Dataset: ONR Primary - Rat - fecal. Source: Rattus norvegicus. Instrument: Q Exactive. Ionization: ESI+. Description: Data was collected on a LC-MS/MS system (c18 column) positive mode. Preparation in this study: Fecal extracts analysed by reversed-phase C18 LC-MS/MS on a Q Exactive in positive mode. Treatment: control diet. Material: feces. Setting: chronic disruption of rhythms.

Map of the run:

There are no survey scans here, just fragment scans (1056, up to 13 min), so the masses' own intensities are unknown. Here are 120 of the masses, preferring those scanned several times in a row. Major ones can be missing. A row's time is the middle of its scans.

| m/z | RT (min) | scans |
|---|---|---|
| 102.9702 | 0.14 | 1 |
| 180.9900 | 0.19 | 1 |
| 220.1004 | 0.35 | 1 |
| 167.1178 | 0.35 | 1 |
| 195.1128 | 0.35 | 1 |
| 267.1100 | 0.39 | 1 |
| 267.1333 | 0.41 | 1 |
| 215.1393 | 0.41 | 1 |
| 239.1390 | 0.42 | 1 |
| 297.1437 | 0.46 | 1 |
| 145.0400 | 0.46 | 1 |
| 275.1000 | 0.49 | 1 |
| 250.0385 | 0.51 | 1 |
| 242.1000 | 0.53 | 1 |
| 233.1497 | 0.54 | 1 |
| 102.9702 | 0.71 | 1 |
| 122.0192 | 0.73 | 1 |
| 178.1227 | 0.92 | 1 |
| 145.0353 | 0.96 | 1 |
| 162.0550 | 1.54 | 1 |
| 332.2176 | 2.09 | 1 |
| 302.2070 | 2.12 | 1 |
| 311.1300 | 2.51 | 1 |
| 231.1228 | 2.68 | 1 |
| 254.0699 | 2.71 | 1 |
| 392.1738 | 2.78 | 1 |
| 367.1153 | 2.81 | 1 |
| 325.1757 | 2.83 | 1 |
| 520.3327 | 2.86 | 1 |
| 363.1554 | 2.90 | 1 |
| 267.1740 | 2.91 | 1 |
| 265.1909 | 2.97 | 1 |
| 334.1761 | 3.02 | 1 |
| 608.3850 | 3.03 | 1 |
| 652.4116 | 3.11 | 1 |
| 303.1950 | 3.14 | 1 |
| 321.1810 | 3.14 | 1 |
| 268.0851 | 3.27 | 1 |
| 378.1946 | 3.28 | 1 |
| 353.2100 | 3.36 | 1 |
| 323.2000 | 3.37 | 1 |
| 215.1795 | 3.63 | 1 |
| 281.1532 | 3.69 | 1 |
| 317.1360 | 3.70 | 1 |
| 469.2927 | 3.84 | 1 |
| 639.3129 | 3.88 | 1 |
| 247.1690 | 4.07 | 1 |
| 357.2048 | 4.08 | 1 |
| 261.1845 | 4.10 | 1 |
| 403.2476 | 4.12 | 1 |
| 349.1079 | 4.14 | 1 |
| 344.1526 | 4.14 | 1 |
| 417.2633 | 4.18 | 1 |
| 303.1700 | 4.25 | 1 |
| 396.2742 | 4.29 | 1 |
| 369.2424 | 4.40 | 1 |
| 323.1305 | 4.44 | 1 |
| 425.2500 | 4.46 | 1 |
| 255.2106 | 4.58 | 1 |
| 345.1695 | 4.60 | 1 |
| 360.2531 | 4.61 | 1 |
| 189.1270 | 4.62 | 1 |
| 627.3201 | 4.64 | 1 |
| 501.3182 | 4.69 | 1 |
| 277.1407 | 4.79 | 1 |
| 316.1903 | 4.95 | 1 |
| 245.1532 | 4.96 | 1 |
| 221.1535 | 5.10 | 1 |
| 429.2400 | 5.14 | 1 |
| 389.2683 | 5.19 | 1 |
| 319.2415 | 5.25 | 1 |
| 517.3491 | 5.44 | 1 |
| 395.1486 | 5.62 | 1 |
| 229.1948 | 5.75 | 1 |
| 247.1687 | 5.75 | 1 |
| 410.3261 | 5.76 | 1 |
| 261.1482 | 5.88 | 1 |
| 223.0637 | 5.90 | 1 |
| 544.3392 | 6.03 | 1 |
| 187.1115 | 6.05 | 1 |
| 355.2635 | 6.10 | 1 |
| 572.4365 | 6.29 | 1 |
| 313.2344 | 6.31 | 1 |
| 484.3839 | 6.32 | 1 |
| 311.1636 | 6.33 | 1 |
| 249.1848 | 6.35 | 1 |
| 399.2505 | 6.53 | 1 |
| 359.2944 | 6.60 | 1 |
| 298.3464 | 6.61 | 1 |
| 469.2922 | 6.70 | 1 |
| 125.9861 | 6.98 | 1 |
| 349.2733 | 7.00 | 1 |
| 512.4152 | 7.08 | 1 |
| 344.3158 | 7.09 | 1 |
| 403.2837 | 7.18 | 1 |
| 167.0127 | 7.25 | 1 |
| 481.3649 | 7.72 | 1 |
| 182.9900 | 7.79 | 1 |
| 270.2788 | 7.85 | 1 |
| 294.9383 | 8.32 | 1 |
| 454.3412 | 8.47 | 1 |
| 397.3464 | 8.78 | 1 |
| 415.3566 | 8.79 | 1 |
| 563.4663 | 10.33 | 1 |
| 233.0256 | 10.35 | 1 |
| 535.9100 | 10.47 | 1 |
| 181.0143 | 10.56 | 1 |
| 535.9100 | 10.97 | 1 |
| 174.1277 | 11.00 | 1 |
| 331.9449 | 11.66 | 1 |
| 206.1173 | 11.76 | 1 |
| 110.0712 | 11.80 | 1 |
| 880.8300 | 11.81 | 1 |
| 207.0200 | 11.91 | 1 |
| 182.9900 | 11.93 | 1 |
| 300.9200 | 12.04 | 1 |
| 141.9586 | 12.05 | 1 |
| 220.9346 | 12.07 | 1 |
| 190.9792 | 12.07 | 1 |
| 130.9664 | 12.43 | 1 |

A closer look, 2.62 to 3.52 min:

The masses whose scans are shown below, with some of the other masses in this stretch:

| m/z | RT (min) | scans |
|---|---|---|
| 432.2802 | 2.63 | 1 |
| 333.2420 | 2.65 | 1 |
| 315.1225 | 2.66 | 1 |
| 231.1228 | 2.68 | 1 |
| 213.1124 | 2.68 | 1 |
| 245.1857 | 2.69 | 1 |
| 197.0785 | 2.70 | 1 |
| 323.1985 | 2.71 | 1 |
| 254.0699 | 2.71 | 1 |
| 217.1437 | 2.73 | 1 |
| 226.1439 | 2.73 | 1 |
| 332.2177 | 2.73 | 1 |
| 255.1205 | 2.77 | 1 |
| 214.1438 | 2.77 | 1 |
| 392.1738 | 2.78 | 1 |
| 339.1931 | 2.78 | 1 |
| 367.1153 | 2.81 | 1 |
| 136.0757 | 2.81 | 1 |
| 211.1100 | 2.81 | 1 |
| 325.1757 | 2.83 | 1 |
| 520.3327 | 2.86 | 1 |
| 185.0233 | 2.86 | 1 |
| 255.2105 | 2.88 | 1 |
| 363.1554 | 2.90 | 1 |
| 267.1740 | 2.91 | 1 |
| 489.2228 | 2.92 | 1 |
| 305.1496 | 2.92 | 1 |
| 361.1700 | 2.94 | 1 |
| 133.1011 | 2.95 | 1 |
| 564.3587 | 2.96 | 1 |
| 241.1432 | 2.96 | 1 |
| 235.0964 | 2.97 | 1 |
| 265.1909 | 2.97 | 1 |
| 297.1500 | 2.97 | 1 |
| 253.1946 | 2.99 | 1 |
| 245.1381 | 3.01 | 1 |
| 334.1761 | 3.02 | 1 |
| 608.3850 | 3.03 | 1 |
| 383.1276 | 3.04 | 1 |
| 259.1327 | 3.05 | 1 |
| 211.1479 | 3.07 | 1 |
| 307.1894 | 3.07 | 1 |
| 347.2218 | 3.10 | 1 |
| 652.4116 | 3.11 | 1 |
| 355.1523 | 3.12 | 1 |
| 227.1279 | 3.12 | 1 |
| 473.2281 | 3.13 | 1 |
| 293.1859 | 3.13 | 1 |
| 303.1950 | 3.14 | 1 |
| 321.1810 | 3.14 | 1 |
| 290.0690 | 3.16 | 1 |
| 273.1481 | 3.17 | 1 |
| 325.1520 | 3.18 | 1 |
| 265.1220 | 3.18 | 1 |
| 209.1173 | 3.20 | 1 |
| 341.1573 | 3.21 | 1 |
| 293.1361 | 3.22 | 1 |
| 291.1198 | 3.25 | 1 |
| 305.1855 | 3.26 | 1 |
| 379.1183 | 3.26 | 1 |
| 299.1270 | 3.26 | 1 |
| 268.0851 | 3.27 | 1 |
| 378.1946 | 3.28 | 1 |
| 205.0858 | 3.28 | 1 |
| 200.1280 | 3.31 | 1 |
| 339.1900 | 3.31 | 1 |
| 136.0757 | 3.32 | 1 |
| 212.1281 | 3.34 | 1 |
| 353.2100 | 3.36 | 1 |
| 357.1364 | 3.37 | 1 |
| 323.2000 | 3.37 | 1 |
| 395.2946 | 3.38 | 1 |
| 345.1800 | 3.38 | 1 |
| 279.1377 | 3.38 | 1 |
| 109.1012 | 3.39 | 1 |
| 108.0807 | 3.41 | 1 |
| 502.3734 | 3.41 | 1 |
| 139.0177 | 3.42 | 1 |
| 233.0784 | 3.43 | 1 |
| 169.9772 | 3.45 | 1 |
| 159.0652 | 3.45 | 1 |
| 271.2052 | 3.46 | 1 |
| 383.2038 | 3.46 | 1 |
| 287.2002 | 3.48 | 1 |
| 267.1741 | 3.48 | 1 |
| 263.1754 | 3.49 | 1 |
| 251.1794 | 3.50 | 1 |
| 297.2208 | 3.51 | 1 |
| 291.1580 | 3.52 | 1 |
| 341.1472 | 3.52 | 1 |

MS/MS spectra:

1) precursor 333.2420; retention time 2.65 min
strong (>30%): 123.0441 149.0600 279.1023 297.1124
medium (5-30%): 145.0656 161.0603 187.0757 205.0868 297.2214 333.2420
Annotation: Ion C21H33O3+, likely [M+H]+ of C21H32O3; structure open.
Candidates for C21H32O3 [M+H]+, with the chance of each:
  17alpha-hydroxypregnenolone, CC(=O)C1(O)CCC2C3CC=C4CC(O)CCC4(C)C3CCC21C 43%
  none of these 57%
Annotated peaks:
  123.0441 C7H7O2+
  145.0656 C10H9O+
  149.0600 C9H9O2+
  161.0603 C10H9O2+
  205.0868 C12H13O3+
  297.2214 C21H29O+ (2 H2O lost)
  333.2420 C21H33O3+ (precursor)

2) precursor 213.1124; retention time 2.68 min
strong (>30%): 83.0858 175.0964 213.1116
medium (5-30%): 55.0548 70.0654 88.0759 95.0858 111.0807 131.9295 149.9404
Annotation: Small ions: 111.0807 C7H11O+, 95.0858 C7H11+, 88.0759 C4H10NO+, 83.0858 C6H11+, 70.0654 C4H8N+, 55.0548 C4H7+.

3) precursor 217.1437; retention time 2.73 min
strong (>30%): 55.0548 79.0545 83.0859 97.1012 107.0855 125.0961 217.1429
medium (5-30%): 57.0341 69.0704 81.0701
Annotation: A weak lead: MG 8:0;O, C11H22O5, [M+H-H2O]+.
Annotated peaks:
  55.0548 C4H7+
  57.0341 C3H5O+
  69.0704 C5H9+
  79.0545 C6H7+
  81.0701 C6H9+
  83.0859 C6H11+
  97.1012 C7H13+
  107.0855 C8H11+
  125.0961 C8H13O+ (C3H8O3 lost)
  217.1429 C11H21O4+ (precursor)

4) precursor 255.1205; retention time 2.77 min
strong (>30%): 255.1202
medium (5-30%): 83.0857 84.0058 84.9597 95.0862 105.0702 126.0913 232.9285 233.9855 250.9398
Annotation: Reads as inorganic or metal-containing ion. This scan alone may not settle the call.

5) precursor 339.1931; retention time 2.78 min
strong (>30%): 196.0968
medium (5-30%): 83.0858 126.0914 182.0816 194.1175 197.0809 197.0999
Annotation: Small ions: 126.0914 C7H12NO+, 83.0858 C6H11+.

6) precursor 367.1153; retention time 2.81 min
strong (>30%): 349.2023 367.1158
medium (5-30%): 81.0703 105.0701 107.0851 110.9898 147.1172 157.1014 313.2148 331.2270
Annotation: Tentative composition C19H20NaO6+. Another ion of the same compound would help confirm this.

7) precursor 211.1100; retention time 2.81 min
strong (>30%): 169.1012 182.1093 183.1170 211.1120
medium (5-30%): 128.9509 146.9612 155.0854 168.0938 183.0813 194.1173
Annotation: Small ions: 169.1012 C13H13+, 155.0854 C12H11+.

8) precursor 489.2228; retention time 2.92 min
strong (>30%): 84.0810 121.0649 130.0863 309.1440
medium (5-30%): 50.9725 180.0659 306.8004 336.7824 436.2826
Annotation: Tentative formulas, best first: C25H33N2O8+, score 0.60. If C25H33N2O8+: assigned ions: 309.1440 C15H21N2O5+, 180.0659 C9H10NO3+, 130.0863 C6H12NO2+, 121.0649 C8H9O+, 84.0810 C5H10N+.

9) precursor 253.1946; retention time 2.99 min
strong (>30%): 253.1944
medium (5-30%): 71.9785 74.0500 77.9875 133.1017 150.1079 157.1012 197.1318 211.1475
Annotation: Tentative composition C19H25+.
Annotated peaks:
  133.1017 C10H13+
  157.1012 C12H13+ (C7H12 lost)
  197.1318 C15H17+ (C4H8 lost)
  211.1475 C16H19+ (C3H6 lost)
  253.1944 C19H25+ (precursor)

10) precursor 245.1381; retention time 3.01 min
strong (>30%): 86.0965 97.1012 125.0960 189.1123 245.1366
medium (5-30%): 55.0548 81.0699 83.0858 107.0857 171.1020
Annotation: Precursor loses C6H10O5 to 83.0858. Small ions: 171.1020 C9H15O3+, 125.0960 C8H13O+, 107.0857 C8H11+, 97.1012 C7H13+, 86.0965 C5H12N+, 83.0858 C6H11+, 81.0699 C6H9+, 55.0548 C4H7+.

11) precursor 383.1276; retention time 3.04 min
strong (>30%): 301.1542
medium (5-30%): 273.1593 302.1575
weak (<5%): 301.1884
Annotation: Tentative formulas, best first: C17H23N2O6S+, score 0.16.

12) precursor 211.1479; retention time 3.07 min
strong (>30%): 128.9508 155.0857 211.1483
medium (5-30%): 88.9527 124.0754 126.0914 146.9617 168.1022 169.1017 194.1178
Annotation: Tentative composition C16H19+. Possibly formed in the source.
Annotated peaks:
  155.0857 C12H11+ (C4H8 lost)
  169.1017 C13H13+ (C3H6 lost)
  211.1483 C16H19+ (precursor)

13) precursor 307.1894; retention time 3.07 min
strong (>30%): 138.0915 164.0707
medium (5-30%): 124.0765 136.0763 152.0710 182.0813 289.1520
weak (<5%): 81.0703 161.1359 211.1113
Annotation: Unknown.

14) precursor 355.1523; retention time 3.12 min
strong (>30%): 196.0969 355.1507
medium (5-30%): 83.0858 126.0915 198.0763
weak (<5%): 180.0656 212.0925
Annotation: Tentative composition C19H24NaO5+. Another ion of the same compound would help confirm this. Much of the strong signal is not assigned to this ion.

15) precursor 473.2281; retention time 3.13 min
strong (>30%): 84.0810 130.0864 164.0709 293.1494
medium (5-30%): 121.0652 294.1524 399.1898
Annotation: Small ions: 130.0864 C6H12NO2+, 121.0652 C8H9O+, 84.0810 C5H10N+.

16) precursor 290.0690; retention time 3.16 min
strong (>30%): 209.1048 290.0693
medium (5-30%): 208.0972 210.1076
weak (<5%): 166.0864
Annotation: Tentative formulas, best first: C11H16NO6S+, score 0.53. The first would be C11H15NO6S as [M+H]+.

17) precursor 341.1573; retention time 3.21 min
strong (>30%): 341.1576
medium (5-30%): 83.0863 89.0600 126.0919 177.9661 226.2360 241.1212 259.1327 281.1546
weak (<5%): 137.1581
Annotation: Small ions: 126.0919 C7H12NO+, 89.0600 C4H9O2+.

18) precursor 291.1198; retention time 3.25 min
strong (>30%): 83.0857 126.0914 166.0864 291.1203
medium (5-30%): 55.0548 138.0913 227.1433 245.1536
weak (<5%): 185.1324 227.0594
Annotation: The ion is C14H20NaO5+. This scan alone may not settle the call.

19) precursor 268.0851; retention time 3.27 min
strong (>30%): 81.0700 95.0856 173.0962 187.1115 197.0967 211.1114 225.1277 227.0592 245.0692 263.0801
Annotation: Likely calcium adduct ion: CaC11H18NO4+.

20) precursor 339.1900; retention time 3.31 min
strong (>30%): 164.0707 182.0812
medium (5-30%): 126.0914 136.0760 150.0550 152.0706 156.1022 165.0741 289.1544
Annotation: Small ions: 156.1022 C8H14NO2+, 152.0706 C8H10NO2+, 136.0760 C8H10NO+, 126.0914 C7H12NO+. Tentative formulas, best first: C17H27N2O5+, score 0.14.

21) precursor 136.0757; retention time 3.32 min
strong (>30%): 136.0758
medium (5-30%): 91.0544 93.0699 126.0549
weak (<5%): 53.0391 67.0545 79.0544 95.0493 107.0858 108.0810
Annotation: The ion is C8H10NO+.
Annotated peaks:
  53.0391 C4H5+ (C4H5NO lost)
  67.0545 C5H7+ (C3H3NO lost)
  79.0544 C6H7+ (C2H3NO lost)
  91.0544 C7H7+ (CH3NO lost)
  93.0699 C7H9+ (HNCO lost)
  95.0493 C6H7O+ (C2H3N lost)
  108.0810 C7H10N+ (CO lost)
  136.0758 C8H10NO+ (precursor)

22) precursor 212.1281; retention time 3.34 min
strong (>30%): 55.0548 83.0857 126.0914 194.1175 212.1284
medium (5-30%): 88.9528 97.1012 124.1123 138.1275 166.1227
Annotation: The ion is C11H18NO3+.
Annotated peaks:
  55.0548 C4H7+
  83.0857 C6H11+
  97.1012 C7H13+
  124.1123 C8H14N+ (C3H4O3 lost)
  126.0914 C7H12NO+ (C4H6O2 lost)
  138.1275 C9H16N+ (C2H2O3 lost)
  166.1227 C10H16NO+ (CH2O2 lost)
  194.1175 C11H16NO2+ (H2O lost)
  212.1284 C11H18NO3+ (precursor)

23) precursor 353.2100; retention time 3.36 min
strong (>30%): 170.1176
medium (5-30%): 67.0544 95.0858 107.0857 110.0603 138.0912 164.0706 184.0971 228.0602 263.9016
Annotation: Tentative composition C21H30NaO3+. Another ion of the same compound would help confirm this. Much of the strong signal is not assigned to this ion.

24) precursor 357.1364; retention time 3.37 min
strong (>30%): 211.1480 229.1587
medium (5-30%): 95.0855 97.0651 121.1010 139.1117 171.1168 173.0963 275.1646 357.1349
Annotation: Ion C17H25O6S+, likely [M+H]+ of C17H24O6S; structure open.
Annotated peaks:
  95.0855 C7H11+
  97.0651 C6H9O+
  121.1010 C9H13+
  139.1117 C9H15O+
  171.1168 C13H15+
  173.0963 C12H13O+
  211.1480 C16H19+
  229.1587 C16H21O+
  275.1646 C17H23O3+ (H2O3S lost)
  357.1349 C17H25O6S+ (precursor)

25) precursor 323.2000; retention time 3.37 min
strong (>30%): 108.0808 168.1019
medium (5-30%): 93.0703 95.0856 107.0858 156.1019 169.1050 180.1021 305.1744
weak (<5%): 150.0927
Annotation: Small ions: 108.0808 C7H10N+, 107.0858 C8H11+, 95.0856 C7H11+, 93.0703 C7H9+.

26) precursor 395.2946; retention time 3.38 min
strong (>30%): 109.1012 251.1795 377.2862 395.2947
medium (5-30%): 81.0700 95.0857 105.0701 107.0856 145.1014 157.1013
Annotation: The ion is C27H39O2+.
Annotated peaks:
  81.0700 C6H9+
  95.0857 C7H11+
  105.0701 C8H9+
  107.0856 C8H11+
  109.1012 C8H13+
  145.1014 C11H13+
  157.1013 C12H13+
  251.1795 C19H23+
  395.2947 C27H39O2+ (precursor)

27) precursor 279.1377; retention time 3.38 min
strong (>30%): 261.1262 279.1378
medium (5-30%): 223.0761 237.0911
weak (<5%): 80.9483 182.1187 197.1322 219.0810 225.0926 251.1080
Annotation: Tentative composition C19H19O2+. This scan alone may not settle the call.

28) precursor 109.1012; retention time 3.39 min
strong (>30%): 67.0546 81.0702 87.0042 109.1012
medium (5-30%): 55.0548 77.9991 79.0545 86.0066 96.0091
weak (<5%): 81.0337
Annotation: The ion is C8H13+.
Annotated peaks:
  55.0548 C4H7+ (C4H6 lost)
  67.0546 C5H7+ (C3H6 lost)
  79.0545 C6H7+ (C2H6 lost)
  81.0702 C6H9+ (C2H4 lost)
  109.1012 C8H13+ (precursor)

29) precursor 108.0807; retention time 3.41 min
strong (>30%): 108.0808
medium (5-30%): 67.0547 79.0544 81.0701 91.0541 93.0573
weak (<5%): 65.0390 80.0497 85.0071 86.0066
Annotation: The ion is C7H10N+.
Annotated peaks:
  65.0390 C5H5+ (C2H5N lost)
  67.0547 C5H7+ (C2H3N lost)
  79.0544 C6H7+ (CH3N lost)
  80.0497 C5H6N+ (C2H4 lost)
  81.0701 C6H9+ (HCN lost)
  91.0541 C7H7+ (NH3 lost)
  93.0573 C6H7N+•
  108.0808 C7H10N+ (precursor)

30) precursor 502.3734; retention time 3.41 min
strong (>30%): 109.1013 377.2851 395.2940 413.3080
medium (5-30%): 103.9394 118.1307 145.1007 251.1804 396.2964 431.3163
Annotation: Ion C27H52NO7+, likely [M+NH4]+ of C27H48O7; structure open.

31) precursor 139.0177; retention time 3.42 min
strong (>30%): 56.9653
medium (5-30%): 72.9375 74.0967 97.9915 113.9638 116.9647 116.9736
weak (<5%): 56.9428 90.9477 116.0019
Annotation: Reads as inorganic or metal-containing ion.

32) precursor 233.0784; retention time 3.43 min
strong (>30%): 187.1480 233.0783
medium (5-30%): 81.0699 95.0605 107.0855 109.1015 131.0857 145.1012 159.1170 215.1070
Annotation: Ion C11H14NaO4+, likely [M+Na]+ of C11H14O4; structure open.
Candidates for C11H14O4 [M+Na]+, with the chance of each:
  COc1ccc(CCC(=O)O)cc1OC 13%
  none of these 87%
Annotated peaks:
  81.0699 C6H9+
  107.0855 C8H11+
  109.1015 C8H13+
  131.0857 C10H11+
  233.0783 C11H14NaO4+ (precursor)

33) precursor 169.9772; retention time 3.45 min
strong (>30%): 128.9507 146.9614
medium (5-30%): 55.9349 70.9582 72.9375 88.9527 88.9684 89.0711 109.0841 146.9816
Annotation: Reads as inorganic or metal-containing ion.

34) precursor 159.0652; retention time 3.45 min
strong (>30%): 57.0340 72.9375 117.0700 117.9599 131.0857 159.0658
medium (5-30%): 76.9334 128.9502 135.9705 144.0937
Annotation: Tentative composition C7H11O4+. This scan alone may not settle the call.

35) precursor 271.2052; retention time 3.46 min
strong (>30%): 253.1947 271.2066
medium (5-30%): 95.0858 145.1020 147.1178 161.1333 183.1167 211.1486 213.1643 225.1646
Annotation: The ion is C19H27O+. Likely class: Steroids and steroid derivatives.
Annotated peaks:
  95.0858 C7H11+
  145.1020 C11H13+
  147.1178 C11H15+
  161.1333 C12H17+
  183.1167 C14H15+ (C5H12O lost)
  211.1486 C16H19+ (C3H8O lost)
  213.1643 C16H21+ (C3H6O lost)
  225.1646 C17H21+ (C2H6O lost)
  253.1947 C19H25+ (H2O lost)
  271.2066 C19H27O+ (precursor)

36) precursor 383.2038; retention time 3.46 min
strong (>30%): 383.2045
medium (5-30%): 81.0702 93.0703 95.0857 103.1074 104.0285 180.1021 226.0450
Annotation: Tentative composition C18H32NaO7+. This scan alone may not settle the call.
Annotated peaks:
  81.0702 C6H9+
  93.0703 C7H9+
  95.0857 C7H11+
  383.2045 C18H32NaO7+ (precursor)

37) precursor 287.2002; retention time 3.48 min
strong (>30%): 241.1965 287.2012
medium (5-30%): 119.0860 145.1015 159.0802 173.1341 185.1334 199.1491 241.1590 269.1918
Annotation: The ion is C19H27O2+.
Annotated peaks:
  119.0860 C9H11+
  145.1015 C11H13+
  159.0802 C11H11O+
  185.1334 C14H17+
  199.1491 C15H19+ (C4H8O2 lost)
  241.1590 C17H21O+ (C2H6O lost)
  287.2012 C19H27O2+ (precursor)

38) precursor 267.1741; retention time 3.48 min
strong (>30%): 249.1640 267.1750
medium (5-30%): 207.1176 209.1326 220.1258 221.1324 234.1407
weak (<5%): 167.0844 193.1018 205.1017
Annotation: The ion is C19H23O+.
Annotated peaks:
  193.1018 C15H13+ (C4H10O lost)
  205.1017 C16H13+
  207.1176 C16H15+ (C3H8O lost)
  209.1326 C16H17+ (C3H6O lost)
  221.1324 C17H17+ (C2H6O lost)
  234.1407 C18H18+•
  249.1640 C19H21+ (H2O lost)
  267.1750 C19H23O+ (precursor)

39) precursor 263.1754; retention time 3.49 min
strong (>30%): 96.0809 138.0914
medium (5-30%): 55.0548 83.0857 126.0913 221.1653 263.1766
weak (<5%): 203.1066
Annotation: Tentative composition C15H23N2O2+.
Annotated peaks:
  55.0548 C4H7+
  83.0857 C6H11+
  96.0809 C6H10N+
  126.0913 C7H12NO+
  138.0914 C8H12NO+
  203.1066 C13H15O2+ (C2H8N2 lost)
  221.1653 C13H21N2O+ (C2H2O lost)
  263.1766 C15H23N2O2+ (precursor)

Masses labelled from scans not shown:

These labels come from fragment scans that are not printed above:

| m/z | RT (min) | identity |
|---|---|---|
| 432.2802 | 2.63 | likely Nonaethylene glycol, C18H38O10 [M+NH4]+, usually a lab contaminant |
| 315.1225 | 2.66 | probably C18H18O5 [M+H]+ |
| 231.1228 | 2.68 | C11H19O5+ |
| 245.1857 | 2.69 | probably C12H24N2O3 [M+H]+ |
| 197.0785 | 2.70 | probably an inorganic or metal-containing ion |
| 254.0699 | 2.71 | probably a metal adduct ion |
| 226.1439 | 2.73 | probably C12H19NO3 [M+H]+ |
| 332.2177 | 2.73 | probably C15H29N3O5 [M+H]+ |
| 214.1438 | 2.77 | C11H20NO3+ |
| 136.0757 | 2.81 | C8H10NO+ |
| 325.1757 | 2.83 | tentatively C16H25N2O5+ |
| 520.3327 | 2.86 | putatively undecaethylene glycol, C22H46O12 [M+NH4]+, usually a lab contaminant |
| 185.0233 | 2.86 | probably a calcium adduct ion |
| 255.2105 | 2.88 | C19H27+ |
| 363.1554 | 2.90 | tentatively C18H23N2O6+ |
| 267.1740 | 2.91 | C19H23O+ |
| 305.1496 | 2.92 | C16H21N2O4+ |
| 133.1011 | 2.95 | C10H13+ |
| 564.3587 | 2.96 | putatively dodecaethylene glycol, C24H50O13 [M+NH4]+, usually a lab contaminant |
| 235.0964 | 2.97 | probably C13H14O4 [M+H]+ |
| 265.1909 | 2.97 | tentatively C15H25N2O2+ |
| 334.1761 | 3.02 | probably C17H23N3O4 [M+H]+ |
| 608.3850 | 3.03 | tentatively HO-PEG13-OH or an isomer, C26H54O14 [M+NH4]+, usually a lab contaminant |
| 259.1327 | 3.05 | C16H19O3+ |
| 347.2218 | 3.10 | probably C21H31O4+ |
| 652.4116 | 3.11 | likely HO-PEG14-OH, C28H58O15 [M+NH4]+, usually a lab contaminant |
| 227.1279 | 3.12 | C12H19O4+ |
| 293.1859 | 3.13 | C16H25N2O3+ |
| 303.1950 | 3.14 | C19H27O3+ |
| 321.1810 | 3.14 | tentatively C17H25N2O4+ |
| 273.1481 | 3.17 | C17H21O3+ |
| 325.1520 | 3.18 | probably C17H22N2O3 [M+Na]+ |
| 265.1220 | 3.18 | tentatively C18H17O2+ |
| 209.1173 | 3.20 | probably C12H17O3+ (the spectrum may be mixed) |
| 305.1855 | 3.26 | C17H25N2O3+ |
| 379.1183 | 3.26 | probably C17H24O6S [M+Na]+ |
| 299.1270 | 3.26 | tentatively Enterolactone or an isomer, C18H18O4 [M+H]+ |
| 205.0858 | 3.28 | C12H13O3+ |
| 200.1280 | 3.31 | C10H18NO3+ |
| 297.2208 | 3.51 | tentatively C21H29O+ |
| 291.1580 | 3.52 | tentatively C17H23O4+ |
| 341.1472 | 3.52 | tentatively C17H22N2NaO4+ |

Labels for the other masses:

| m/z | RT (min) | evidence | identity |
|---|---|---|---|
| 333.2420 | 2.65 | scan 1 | probably C21H32O3 [M+H]+ |
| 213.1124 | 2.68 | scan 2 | no label |
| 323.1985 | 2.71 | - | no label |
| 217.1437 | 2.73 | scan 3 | tentatively MG 8:0;O, C11H22O5 [M+H-H2O]+ |
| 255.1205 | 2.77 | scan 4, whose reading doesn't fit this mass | no label |
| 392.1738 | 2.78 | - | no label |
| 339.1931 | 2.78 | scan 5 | no label |
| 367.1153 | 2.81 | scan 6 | tentatively C19H20NaO6+ |
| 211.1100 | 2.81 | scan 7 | no label |
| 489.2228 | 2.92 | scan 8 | no label |
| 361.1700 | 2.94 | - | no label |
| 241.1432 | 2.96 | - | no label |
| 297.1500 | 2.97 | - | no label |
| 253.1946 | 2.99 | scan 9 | tentatively C19H25+ |
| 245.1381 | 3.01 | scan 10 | no label |
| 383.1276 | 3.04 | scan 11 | no label |
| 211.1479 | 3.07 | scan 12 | tentatively C16H19+ |
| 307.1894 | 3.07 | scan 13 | no label |
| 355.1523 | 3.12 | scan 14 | tentatively C19H24NaO5+ (the spectrum may be mixed) |
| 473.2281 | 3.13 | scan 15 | no label |
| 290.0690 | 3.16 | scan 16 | no label |
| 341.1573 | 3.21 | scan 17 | no label |
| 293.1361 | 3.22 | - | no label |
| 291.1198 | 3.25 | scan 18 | probably C14H20NaO5+ |
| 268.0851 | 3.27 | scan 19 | probably a calcium adduct ion |
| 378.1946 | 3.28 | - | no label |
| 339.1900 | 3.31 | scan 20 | no label |
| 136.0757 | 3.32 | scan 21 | C8H10NO+ |
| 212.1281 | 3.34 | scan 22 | C11H18NO3+ |
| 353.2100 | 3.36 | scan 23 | tentatively C21H30NaO3+ (the spectrum may be mixed) |
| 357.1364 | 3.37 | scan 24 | probably C17H24O6S [M+H]+ |
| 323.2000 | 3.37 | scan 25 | no label |
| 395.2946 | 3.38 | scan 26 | C27H39O2+ |
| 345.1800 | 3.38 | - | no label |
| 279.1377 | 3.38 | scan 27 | tentatively C19H19O2+ |
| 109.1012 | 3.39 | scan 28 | C8H13+ |
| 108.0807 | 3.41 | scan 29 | C7H10N+ |
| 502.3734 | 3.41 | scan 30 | probably C27H48O7 [M+NH4]+ |
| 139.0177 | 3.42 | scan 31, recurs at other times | probably an inorganic or metal-containing ion (perhaps background, or a peak's tail) |
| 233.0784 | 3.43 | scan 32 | probably C11H14O4 [M+Na]+ |
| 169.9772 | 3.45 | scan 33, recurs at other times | probably an inorganic or metal-containing ion (perhaps background, or a peak's tail) |
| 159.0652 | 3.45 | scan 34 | tentatively C7H11O4+ |
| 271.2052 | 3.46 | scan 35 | C19H27O+ |
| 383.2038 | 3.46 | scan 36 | tentatively C18H32NaO7+ |
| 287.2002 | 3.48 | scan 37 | C19H27O2+ |
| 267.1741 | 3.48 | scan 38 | C19H23O+ |
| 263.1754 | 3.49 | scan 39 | tentatively C15H23N2O2+ |
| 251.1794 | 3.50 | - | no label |